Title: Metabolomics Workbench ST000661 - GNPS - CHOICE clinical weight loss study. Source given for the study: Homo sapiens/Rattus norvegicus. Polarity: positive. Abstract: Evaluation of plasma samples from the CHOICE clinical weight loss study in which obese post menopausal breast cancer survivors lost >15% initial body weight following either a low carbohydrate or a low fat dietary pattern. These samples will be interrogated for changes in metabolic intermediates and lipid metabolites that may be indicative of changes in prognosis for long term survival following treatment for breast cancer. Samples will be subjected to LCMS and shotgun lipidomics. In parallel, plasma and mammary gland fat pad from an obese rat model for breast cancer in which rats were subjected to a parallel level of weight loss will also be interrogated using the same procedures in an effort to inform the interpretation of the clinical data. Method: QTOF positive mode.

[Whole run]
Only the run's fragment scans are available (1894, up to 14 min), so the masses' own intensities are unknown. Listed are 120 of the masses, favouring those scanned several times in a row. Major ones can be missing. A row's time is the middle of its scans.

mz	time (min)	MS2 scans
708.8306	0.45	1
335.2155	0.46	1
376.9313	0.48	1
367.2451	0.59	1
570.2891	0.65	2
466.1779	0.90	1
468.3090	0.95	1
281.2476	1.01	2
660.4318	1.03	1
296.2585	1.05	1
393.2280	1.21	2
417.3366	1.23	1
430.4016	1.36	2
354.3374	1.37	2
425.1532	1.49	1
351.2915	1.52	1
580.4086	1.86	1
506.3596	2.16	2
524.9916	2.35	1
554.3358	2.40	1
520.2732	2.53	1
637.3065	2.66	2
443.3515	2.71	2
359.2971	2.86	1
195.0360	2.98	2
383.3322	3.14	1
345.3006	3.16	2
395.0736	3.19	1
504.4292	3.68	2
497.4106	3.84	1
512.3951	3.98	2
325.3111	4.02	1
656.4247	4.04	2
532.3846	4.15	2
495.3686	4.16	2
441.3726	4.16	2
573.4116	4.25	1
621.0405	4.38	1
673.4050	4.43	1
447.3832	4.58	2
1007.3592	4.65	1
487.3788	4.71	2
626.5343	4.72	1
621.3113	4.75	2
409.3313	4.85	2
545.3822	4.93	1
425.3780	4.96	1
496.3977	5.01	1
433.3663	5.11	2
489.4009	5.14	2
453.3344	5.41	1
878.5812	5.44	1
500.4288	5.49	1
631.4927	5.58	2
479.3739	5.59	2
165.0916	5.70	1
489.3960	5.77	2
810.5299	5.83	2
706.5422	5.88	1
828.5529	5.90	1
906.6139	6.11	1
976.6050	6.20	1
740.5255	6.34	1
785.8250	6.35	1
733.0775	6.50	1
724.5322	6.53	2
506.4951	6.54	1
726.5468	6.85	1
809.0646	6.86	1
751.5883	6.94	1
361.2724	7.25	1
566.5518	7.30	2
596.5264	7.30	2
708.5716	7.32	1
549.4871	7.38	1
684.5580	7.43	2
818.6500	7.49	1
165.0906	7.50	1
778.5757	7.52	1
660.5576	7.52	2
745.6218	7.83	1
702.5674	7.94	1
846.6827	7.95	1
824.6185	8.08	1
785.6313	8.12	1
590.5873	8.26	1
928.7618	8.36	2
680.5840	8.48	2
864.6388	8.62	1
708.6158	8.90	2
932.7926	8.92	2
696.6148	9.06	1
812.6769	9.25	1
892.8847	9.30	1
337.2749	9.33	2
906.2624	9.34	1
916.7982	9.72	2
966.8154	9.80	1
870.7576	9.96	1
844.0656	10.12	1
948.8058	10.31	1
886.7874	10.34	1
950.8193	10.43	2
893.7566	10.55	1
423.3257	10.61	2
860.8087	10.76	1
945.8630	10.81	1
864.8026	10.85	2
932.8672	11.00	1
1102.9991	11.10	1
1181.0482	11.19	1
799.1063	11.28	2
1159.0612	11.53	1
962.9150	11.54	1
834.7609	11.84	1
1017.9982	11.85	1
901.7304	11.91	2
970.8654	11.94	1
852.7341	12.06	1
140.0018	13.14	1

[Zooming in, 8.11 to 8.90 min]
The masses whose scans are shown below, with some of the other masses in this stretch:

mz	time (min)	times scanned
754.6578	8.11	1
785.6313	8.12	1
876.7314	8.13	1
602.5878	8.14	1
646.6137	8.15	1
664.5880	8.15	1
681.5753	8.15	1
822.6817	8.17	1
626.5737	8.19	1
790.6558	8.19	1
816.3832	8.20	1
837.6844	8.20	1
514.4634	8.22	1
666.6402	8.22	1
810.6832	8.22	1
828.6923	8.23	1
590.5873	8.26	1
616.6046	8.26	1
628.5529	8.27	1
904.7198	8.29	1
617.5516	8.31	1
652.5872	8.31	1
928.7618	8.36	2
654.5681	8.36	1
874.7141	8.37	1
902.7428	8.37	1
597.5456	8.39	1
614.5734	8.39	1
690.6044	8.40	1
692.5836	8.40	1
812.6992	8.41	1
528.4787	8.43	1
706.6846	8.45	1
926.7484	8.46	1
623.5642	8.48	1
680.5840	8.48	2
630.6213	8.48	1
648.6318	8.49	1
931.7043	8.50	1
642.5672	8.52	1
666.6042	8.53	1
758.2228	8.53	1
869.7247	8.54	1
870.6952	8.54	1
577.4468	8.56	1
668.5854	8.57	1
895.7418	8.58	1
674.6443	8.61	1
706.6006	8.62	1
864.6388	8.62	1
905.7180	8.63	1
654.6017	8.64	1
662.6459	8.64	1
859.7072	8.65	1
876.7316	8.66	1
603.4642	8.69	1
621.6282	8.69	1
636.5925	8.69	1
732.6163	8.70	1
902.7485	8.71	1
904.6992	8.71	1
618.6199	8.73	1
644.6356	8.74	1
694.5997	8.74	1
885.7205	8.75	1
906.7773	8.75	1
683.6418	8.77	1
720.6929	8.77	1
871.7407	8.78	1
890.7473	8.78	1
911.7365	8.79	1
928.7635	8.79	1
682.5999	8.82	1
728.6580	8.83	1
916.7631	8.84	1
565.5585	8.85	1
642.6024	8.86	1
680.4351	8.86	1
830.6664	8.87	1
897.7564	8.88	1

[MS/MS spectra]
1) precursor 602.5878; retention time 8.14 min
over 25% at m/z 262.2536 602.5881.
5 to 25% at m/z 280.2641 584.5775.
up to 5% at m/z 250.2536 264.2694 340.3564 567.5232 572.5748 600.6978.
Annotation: Composition C40H76NO2+; not identified further. Class: Fatty Acyls.
Annotated peaks: 602.5881 C40H76NO2+ (precursor) | 584.5775 C40H74NO+ | 572.5748 C39H74NO+ | 280.2641 C18H34NO+ | 262.2536 C18H32N+ | 250.2536 C17H32N+

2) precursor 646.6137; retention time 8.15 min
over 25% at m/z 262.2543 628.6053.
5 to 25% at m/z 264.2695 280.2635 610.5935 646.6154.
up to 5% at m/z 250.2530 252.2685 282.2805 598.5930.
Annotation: C42H80NO3+; most likely C42H79NO3 as [M+H]+. No structure assigned. Class: Sphingolipids.
Annotated peaks: 646.6154 C42H80NO3+ (precursor) | 628.6053 C42H78NO2+ | 610.5935 C42H76NO+ | 280.2635 C18H34NO+ | 264.2695 C18H34N+ | 262.2543 C18H32N+

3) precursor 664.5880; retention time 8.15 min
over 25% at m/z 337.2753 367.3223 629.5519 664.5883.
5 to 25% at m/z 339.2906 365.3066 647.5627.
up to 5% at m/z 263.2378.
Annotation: DG 18:2_20:1, C41H74O5, [M+NH4]+; diacylglycerol by its class-specific fragments.
Annotated peaks: 664.5883 C41H78NO5+ (precursor) | 647.5627 C41H75O5+ | 629.5519 C41H73O4+ | 367.3223 C23H43O3+ | 365.3066 C23H41O3+ | 339.2906 C21H39O3+ | 337.2753 C21H37O3+

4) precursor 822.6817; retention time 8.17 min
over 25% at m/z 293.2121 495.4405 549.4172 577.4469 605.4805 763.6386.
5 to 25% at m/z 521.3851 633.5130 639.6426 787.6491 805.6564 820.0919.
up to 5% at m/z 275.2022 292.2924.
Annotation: Composition C49H92NO8+; not identified further. Class: Glycerolipids.
Annotated peaks: 805.6564 C49H89O8+ | 787.6491 C49H87O7+ | 763.6386 C46H85NO7+• | 639.6426 C45H83O+ | 633.5130 C39H69O6+ | 605.4805 C37H65O6+ | 577.4469 C35H61O6+ | 549.4172 C33H57O6+ | 521.3851 C31H53O6+ | 495.4405 C31H59O4+ | 293.2121 C18H29O3+

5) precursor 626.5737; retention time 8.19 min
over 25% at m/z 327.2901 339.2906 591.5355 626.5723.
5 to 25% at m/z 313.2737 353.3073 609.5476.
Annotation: diacylglycerol; DG 17:0_18:1; C38H72O5; [M+NH4]+.
Annotated peaks: 626.5723 C38H76NO5+ (precursor) | 609.5476 C38H73O5+ | 591.5355 C38H71O4+ | 353.3073 C22H41O3+ | 339.2906 C21H39O3+ | 327.2901 C20H39O3+ | 313.2737 C19H37O3+

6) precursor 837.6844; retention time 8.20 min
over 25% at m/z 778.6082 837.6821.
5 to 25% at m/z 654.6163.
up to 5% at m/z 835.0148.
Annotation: [M+Na]+ of SM 42:1;O2, C47H95N2O6P.
Annotated peaks: 837.6821 C47H95N2NaO6P+ (precursor) | 778.6082 C44H86NNaO6P+

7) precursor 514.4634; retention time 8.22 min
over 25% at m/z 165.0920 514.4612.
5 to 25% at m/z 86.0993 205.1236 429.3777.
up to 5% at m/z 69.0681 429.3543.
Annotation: Composition C34H60NO2+; not identified further. Class: Prenol lipids.
Annotated peaks: 514.4612 C34H60NO2+ (precursor) | 205.1236 C13H17O2+ | 165.0920 C10H13O2+

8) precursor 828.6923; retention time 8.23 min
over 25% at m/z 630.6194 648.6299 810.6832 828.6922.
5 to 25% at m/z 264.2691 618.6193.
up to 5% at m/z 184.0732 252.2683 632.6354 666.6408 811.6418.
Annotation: C48H94NO9+; most likely C48H93NO9 as [M+H]+. No structure assigned. Class: Sphingolipids.
Annotated peaks: 828.6922 C48H94NO9+ (precursor) | 810.6832 C48H92NO8+ | 648.6299 C42H82NO3+ | 632.6354 C42H82NO2+ | 630.6194 C42H80NO2+ | 618.6193 C41H80NO2+ | 264.2691 C18H34N+

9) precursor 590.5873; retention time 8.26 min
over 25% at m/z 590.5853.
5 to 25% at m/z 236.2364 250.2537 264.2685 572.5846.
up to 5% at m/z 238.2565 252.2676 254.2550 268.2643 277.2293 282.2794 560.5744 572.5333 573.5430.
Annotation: Level 3: Cer 39:1;O2 | C39H77NO3 | [M+H-H2O]+.
Annotated peaks: 590.5853 C39H76NO2+ (precursor) | 560.5744 C38H74NO+ | 282.2794 C18H36NO+ | 268.2643 C17H34NO+ | 264.2685 C18H34N+ | 252.2676 C17H34N+ | 250.2537 C17H32N+ | 236.2364 C16H30N+

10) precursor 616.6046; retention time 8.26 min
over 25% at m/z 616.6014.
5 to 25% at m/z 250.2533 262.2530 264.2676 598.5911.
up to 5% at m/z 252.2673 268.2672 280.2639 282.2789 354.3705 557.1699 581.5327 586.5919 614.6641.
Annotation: Composition C41H78NO2+; not identified further. Class: Fatty Acyls.
Annotated peaks: 616.6014 C41H78NO2+ (precursor) | 598.5911 C41H76NO+ | 586.5919 C40H76NO+ | 282.2789 C18H36NO+ | 280.2639 C18H34NO+ | 264.2676 C18H34N+ | 262.2530 C18H32N+ | 250.2533 C17H32N+

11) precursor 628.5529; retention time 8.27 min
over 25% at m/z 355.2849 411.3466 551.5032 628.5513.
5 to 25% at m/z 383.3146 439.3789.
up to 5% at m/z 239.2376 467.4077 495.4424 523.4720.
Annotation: [M+NH4]+ of TG 34:0, C37H70O6 (rule-based lipid annotation).
Annotated peaks: 628.5513 C37H74NO6+ (precursor) | 551.5032 C35H67O4+ | 439.3789 C27H51O4+ | 411.3466 C25H47O4+ | 383.3146 C23H43O4+ | 355.2849 C21H39O4+ | 239.2376 C16H31O+

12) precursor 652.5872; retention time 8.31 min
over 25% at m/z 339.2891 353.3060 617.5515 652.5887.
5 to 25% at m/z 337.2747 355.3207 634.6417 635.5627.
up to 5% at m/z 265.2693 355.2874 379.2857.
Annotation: DG 37:2, C40H74O5, [M+NH4]+; diacylglycerol by its class-specific fragments.
Annotated peaks: 652.5887 C40H78NO5+ (precursor) | 635.5627 C40H75O5+ | 617.5515 C40H73O4+ | 355.3207 C22H43O3+ | 353.3060 C22H41O3+ | 339.2891 C21H39O3+ | 337.2747 C21H37O3+

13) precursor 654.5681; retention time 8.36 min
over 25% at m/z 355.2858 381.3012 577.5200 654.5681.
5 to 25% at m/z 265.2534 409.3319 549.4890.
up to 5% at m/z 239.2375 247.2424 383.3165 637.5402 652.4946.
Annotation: C39H76NO6+; most likely C39H72O6 as [M+NH4]+. No structure assigned. Class: Glycerolipids.
Annotated peaks: 654.5681 C39H76NO6+ (precursor) | 577.5200 C37H69O4+ | 549.4890 C35H65O4+ | 409.3319 C25H45O4+ | 381.3012 C23H41O4+ | 355.2858 C21H39O4+ | 265.2534 C18H33O+ | 239.2375 C16H31O+

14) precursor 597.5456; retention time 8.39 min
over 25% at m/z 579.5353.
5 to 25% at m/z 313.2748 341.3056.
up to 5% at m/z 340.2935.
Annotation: C37H73O5+; most likely C37H72O5 as [M+H]+. No structure assigned. Class: Glycerolipids.
Annotated peaks: 579.5353 C37H71O4+ | 341.3056 C21H41O3+ | 313.2748 C19H37O3+

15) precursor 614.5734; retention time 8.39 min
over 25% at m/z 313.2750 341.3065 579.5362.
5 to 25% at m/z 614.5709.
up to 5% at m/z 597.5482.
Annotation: Appears at about the same time as scan 14, and the two masses fit one molecule, C37H72O5, as [M+H]+ there and [M+NH4]+ here. diacylglycerol; DG 16:0_18:0; C37H72O5; [M+NH4]+. Branching and the place of the chain on the backbone are not determined.
Annotated peaks: 614.5709 C37H76NO5+ (precursor) | 579.5362 C37H71O4+ | 341.3065 C21H41O3+ | 313.2750 C19H37O3+

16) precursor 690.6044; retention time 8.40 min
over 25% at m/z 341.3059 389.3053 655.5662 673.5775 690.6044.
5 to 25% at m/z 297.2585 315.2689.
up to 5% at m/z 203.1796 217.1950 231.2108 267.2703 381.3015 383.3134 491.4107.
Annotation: diacylglycerol; DG 18:0_22:4; C43H76O5; [M+NH4]+.
Annotated peaks: 690.6044 C43H80NO5+ (precursor) | 673.5775 C43H77O5+ | 655.5662 C43H75O4+ | 491.4107 C31H55O4+ | 389.3053 C25H41O3+ | 341.3059 C21H41O3+ | 315.2689 C22H35O+ | 297.2585 C22H33+ | 217.1950 C16H25+ | 203.1796 C15H23+

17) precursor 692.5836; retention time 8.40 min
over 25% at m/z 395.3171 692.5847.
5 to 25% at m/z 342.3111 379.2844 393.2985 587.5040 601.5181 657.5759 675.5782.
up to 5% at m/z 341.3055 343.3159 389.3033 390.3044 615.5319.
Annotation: Composition C42H78NO6+; not identified further. Class: Glycerolipids.
Annotated peaks: 692.5847 C42H78NO6+ (precursor) | 675.5782 C42H77NO5+• | 615.5319 C40H71O4+ | 601.5181 C39H69O4+ | 587.5040 C38H67O4+ | 395.3171 C24H43O4+ | 393.2985 C24H41O4+ | 389.3033 C25H41O3+ | 379.2844 C23H39O4+ | 341.3055 C21H41O3+

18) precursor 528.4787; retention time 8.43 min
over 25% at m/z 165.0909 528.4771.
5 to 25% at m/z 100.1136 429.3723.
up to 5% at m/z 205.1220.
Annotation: Best ion formula, uncertain: C35H62NO2+.
Annotated peaks: 528.4771 C35H62NO2+ (precursor) | 429.3723 C29H49O2+ | 165.0909 C10H13O2+

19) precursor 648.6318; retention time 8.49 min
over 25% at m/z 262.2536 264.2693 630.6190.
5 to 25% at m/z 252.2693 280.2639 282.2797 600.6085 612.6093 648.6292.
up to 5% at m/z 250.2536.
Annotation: ceramide; Cer 42:2;O2; C42H81NO3; [M+H]+. Sum composition; the individual chains are not resolved.
Annotated peaks: 648.6292 C42H82NO3+ (precursor) | 630.6190 C42H80NO2+ | 612.6093 C42H78NO+ | 600.6085 C41H78NO+ | 282.2797 C18H36NO+ | 280.2639 C18H34NO+ | 264.2693 C18H34N+ | 262.2536 C18H32N+ | 252.2693 C17H34N+

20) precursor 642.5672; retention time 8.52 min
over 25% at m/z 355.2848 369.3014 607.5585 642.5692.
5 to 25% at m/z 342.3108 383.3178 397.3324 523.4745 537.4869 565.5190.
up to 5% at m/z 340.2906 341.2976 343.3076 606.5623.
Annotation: Best ion formula, uncertain: C38H76NO6+.
Annotated peaks: 642.5692 C38H76NO6+ (precursor) | 565.5190 C36H69O4+ | 537.4869 C34H65O4+ | 523.4745 C33H63O4+ | 397.3324 C24H45O4+ | 383.3178 C23H43O4+ | 369.3014 C22H41O4+ | 355.2848 C21H39O4+

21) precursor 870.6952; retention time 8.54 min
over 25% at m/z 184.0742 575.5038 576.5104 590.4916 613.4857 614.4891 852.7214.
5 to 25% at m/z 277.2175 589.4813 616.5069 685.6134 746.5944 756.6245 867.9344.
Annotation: PC 42:2, C50H96NO8P, [M+H]+; phosphatidylcholine by its class-specific fragments.
Annotated peaks: 756.6245 C44H87NO6P+ | 685.6134 C45H81O4+ | 616.5069 C35H71NO5P+ | 614.4891 C35H69NO5P+ | 590.4916 C33H69NO5P+ | 589.4813 C37H65O5+ | 576.5104 C33H71NO4P+ | 575.5038 C37H67O4+ | 277.2175 C18H29O2+ | 184.0742 C5H15NO4P+

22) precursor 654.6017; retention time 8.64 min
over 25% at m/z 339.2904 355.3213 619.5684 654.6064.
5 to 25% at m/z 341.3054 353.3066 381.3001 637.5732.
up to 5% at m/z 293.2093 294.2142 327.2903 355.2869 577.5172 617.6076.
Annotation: The fragments point to diacylglycerol: DG 18:1_19:0, C40H76O5, [M+NH4]+.
Annotated peaks: 654.6064 C40H80NO5+ (precursor) | 619.5684 C40H75O4+ | 577.5172 C37H69O4+ | 355.3213 C22H43O3+ | 355.2869 C21H39O4+ | 353.3066 C22H41O3+ | 341.3054 C21H41O3+ | 339.2904 C21H39O3+

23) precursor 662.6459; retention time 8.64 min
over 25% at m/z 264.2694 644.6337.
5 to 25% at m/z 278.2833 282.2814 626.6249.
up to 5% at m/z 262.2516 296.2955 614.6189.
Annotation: Cer 43:2;O2, C43H83NO3, [M+H]+; ceramide by its class-specific fragments.
Annotated peaks: 644.6337 C43H82NO2+ | 626.6249 C43H80NO+ | 282.2814 C18H36NO+ | 278.2833 C19H36N+ | 264.2694 C18H34N+

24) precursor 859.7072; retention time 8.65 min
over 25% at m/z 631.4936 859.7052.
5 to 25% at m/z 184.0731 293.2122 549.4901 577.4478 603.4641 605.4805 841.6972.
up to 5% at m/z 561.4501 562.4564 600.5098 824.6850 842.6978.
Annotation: Best ion formula, uncertain: C53H95O8+. Another ion of the same compound would help confirm this.
Annotated peaks: 859.7052 C53H95O8+ (precursor) | 841.6972 C53H93O7+ | 631.4936 C39H67O6+ | 605.4805 C37H65O6+ | 603.4641 C37H63O6+ | 600.5098 C39H68O4+• | 577.4478 C35H61O6+ | 561.4501 C35H61O5+ | 549.4901 C35H65O4+ | 293.2122 C18H29O3+

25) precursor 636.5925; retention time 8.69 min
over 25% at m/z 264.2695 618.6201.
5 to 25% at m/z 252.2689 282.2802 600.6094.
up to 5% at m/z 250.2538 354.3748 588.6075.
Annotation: Best ion formula, uncertain: C40H78NO4+. Another ion of the same compound would help confirm this. Much of the strong signal is not assigned to this ion.

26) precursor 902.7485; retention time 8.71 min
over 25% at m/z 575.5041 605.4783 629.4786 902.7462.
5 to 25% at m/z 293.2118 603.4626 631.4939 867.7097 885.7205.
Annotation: Best ion formula, uncertain: C55H100NO8+.
Annotated peaks: 902.7462 C55H100NO8+ (precursor) | 885.7205 C55H97O8+ | 867.7097 C55H95O7+ | 631.4939 C39H67O6+ | 629.4786 C39H65O6+ | 605.4783 C37H65O6+ | 603.4626 C37H63O6+ | 575.5041 C37H67O4+ | 293.2118 C18H29O3+

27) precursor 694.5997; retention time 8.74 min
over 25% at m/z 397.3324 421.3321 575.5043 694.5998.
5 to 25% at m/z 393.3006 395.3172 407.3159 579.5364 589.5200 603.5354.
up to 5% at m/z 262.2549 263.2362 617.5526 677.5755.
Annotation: C42H80NO6+; most likely C42H76O6 as [M+NH4]+. No structure assigned. Class: Glycerolipids.
Annotated peaks: 694.5998 C42H80NO6+ (precursor) | 677.5755 C42H77O6+ | 617.5526 C40H73O4+ | 603.5354 C39H71O4+ | 589.5200 C38H69O4+ | 579.5364 C37H71O4+ | 575.5043 C37H67O4+ | 421.3321 C26H45O4+ | 407.3159 C25H43O4+ | 397.3324 C24H45O4+ | 395.3172 C24H43O4+ | 393.3006 C24H41O4+ | 263.2362 C18H31O+ | 262.2549 C18H32N+

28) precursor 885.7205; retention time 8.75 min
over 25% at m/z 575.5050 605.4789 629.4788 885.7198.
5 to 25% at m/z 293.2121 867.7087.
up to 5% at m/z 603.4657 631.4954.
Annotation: Best ion formula, uncertain: C55H97O8+.
Annotated peaks: 885.7198 C55H97O8+ (precursor) | 867.7087 C55H95O7+ | 629.4788 C39H65O6+ | 605.4789 C37H65O6+ | 575.5050 C37H67O4+ | 293.2121 C18H29O3+

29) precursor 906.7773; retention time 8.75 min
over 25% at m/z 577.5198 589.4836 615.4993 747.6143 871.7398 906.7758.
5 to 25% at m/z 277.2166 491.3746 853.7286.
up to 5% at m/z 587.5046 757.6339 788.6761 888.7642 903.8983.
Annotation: Composition C55H104NO8+; not identified further. Class: Glycerolipids.
Annotated peaks: 906.7758 C55H104NO8+ (precursor) | 888.7642 C55H102NO7+ | 871.7398 C55H99O7+ | 853.7286 C55H97O6+ | 788.6761 C49H90NO6+ | 747.6143 C46H83O7+ | 589.4836 C37H65O5+ | 577.5198 C37H69O4+ | 491.3746 C30H51O5+ | 277.2166 C18H29O2+

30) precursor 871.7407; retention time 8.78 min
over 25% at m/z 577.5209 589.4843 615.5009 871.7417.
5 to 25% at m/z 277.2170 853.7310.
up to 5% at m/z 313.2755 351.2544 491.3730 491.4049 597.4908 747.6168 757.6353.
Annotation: Best ion formula, uncertain: C55H99O7+.
Annotated peaks: 871.7417 C55H99O7+ (precursor) | 853.7310 C55H97O6+ | 747.6168 C46H83O7+ | 615.5009 C39H67O5+ | 589.4843 C37H65O5+ | 577.5209 C37H69O4+ | 277.2170 C18H29O2+

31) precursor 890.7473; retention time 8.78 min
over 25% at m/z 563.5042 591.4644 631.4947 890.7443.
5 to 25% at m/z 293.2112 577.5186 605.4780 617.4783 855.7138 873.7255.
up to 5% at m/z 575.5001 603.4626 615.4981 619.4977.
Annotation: Best ion formula, uncertain: C54H100NO8+.
Annotated peaks: 890.7443 C54H100NO8+ (precursor) | 873.7255 C54H97O8+ | 855.7138 C54H95O7+ | 631.4947 C39H67O6+ | 619.4977 C38H67O6+ | 617.4783 C38H65O6+ | 615.4981 C39H67O5+ | 605.4780 C37H65O6+ | 603.4626 C37H63O6+ | 591.4644 C36H63O6+ | 577.5186 C37H69O4+ | 563.5042 C36H67O4+ | 293.2112 C18H29O3+

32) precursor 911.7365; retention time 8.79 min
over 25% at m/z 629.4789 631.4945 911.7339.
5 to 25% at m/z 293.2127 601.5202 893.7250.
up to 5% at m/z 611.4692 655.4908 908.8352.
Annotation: Best ion formula, uncertain: C57H99O8+.
Annotated peaks: 911.7339 C57H99O8+ (precursor) | 893.7250 C57H97O7+ | 655.4908 C41H67O6+ | 631.4945 C39H67O6+ | 629.4789 C39H65O6+ | 601.5202 C39H69O4+ | 293.2127 C18H29O3+

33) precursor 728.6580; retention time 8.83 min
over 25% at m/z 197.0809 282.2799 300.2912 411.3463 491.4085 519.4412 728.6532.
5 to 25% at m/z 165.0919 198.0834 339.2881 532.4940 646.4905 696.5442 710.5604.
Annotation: Ranked ion formulas (unconfirmed): C47H86NO4+ 0.83. Assuming C47H86NO4+: peaks explained: 519.4412 C33H59O4+, 491.4085 C31H55O4+, 411.3463 C25H47O4+, 339.2881 C21H39O3+, 300.2912 C18H38NO2+, 282.2799 C18H36NO+, 197.0809 C10H13O4+, 165.0919 C10H13O2+. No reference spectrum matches.

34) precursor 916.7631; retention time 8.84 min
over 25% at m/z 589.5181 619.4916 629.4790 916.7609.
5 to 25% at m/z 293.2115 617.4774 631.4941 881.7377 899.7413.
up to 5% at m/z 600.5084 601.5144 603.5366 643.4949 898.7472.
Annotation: Best ion formula, uncertain: C56H102NO8+.
Annotated peaks: 916.7609 C56H102NO8+ (precursor) | 899.7413 C56H99O8+ | 898.7472 C56H100NO7+ | 643.4949 C40H67O6+ | 631.4941 C39H67O6+ | 629.4790 C39H65O6+ | 619.4916 C38H67O6+ | 617.4774 C38H65O6+ | 603.5366 C39H71O4+ | 589.5181 C38H69O4+ | 293.2115 C18H29O3+

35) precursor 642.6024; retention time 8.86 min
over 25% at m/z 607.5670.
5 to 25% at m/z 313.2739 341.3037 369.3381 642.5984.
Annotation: Best ion formula, uncertain: C39H80NO5+.
Annotated peaks: 642.5984 C39H80NO5+ (precursor) | 607.5670 C39H75O4+ | 369.3381 C23H45O3+ | 341.3037 C21H41O3+ | 313.2739 C19H37O3+

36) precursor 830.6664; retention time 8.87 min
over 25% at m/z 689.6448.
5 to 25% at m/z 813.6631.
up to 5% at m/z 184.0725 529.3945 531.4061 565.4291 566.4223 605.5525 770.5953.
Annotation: PE 42:1, C47H92NO8P, [M+H]+; phosphatidylethanolamine by its class-specific fragments.
Annotated peaks: 689.6448 C45H85O4+

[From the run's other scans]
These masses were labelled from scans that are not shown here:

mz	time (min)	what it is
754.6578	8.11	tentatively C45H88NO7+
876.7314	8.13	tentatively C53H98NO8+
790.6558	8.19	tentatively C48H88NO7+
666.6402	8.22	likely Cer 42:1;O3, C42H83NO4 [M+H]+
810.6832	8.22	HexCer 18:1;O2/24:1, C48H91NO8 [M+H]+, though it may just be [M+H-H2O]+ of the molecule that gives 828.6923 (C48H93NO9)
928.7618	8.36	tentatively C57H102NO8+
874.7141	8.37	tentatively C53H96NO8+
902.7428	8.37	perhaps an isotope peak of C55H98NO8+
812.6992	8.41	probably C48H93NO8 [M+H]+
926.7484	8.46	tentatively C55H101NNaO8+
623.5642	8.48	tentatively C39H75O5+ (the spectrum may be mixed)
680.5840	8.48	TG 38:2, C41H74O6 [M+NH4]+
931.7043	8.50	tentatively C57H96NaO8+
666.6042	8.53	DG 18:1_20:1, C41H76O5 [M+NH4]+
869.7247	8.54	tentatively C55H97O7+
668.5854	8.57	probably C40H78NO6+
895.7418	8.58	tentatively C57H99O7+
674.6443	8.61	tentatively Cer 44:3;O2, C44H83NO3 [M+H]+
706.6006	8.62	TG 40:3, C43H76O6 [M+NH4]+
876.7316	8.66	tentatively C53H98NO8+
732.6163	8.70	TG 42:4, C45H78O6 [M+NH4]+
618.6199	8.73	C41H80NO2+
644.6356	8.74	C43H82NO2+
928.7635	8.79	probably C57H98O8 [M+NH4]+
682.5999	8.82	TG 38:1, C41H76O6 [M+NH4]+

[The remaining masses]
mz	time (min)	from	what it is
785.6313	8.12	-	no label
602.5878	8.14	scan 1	C40H76NO2+
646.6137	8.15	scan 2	probably C42H79NO3 [M+H]+
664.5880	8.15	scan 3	DG 18:2_20:1, C41H74O5 [M+NH4]+
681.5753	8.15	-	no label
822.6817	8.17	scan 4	C49H92NO8+
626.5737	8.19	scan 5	DG 17:0_18:1, C38H72O5 [M+NH4]+
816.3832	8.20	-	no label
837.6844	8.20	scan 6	SM 42:1;O2, C47H95N2O6P [M+Na]+
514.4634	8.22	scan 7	C34H60NO2+
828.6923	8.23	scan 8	probably C48H93NO9 [M+H]+
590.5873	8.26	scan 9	Cer 39:1;O2, C39H77NO3 [M+H-H2O]+
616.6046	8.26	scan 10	C41H78NO2+
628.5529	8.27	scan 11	TG 34:0, C37H70O6 [M+NH4]+
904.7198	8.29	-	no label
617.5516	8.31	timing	probably [M+H-H2O]+ of the molecule that gives 652.5872 (DG 37:2)
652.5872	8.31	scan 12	DG 37:2, C40H74O5 [M+NH4]+
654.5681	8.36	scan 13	probably C39H72O6 [M+NH4]+
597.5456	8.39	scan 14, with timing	probably [M+H]+ of the molecule that gives 614.5734 (DG 16:0_18:0)
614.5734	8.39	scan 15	DG 16:0_18:0, C37H72O5 [M+NH4]+
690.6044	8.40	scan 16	DG 18:0_22:4, C43H76O5 [M+NH4]+
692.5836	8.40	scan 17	C42H78NO6+
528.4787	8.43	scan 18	tentatively C35H62NO2+
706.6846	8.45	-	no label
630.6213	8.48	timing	probably [M+H-H2O]+ of the molecule that gives 648.6318 (Cer 42:2;O2)
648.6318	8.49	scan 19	Cer 42:2;O2, C42H81NO3 [M+H]+
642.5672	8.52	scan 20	tentatively C38H76NO6+
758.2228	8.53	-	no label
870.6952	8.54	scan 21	PC 42:2, C50H96NO8P [M+H]+
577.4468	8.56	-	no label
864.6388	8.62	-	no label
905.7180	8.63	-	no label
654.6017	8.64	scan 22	DG 18:1_19:0, C40H76O5 [M+NH4]+
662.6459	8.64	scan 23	Cer 43:2;O2, C43H83NO3 [M+H]+
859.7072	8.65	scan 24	tentatively C53H95O8+
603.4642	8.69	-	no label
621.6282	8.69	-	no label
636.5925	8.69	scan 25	tentatively C40H78NO4+ (the spectrum may be mixed)
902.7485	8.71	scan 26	tentatively C55H100NO8+
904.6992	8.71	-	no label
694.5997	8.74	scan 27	probably C42H76O6 [M+NH4]+
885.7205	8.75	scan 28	tentatively C55H97O8+
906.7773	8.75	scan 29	C55H104NO8+
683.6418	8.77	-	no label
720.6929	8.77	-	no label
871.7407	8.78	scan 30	tentatively C55H99O7+
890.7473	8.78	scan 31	tentatively C54H100NO8+
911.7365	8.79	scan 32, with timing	probably [M+H]+ of the molecule that gives 928.7635 (C57H98O8)
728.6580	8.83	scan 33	no label
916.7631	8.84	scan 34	tentatively C56H102NO8+
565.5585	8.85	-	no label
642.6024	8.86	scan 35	tentatively C39H80NO5+
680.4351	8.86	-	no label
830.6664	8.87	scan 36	PE 42:1, C47H92NO8P [M+H]+
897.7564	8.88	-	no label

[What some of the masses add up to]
- At 8.31 min, 2 masses probably come from one molecule, DG 37:2 (C40H74O5): 652.5872 [M+NH4]+ and 617.5516 [M+H-H2O]+.
- At 8.39 min, 2 masses probably come from one molecule, DG 16:0_18:0 (C37H72O5): 614.5734 [M+NH4]+ and 597.5456 [M+H]+.
- At 8.49 min, 2 masses probably come from one molecule, Cer 42:2;O2 (C42H81NO3): 648.6318 [M+H]+ and 630.6213 [M+H-H2O]+.
- At 8.79 min, 2 masses probably come from one molecule, C57H98O8: 928.7635 [M+NH4]+ and 911.7365 [M+H]+.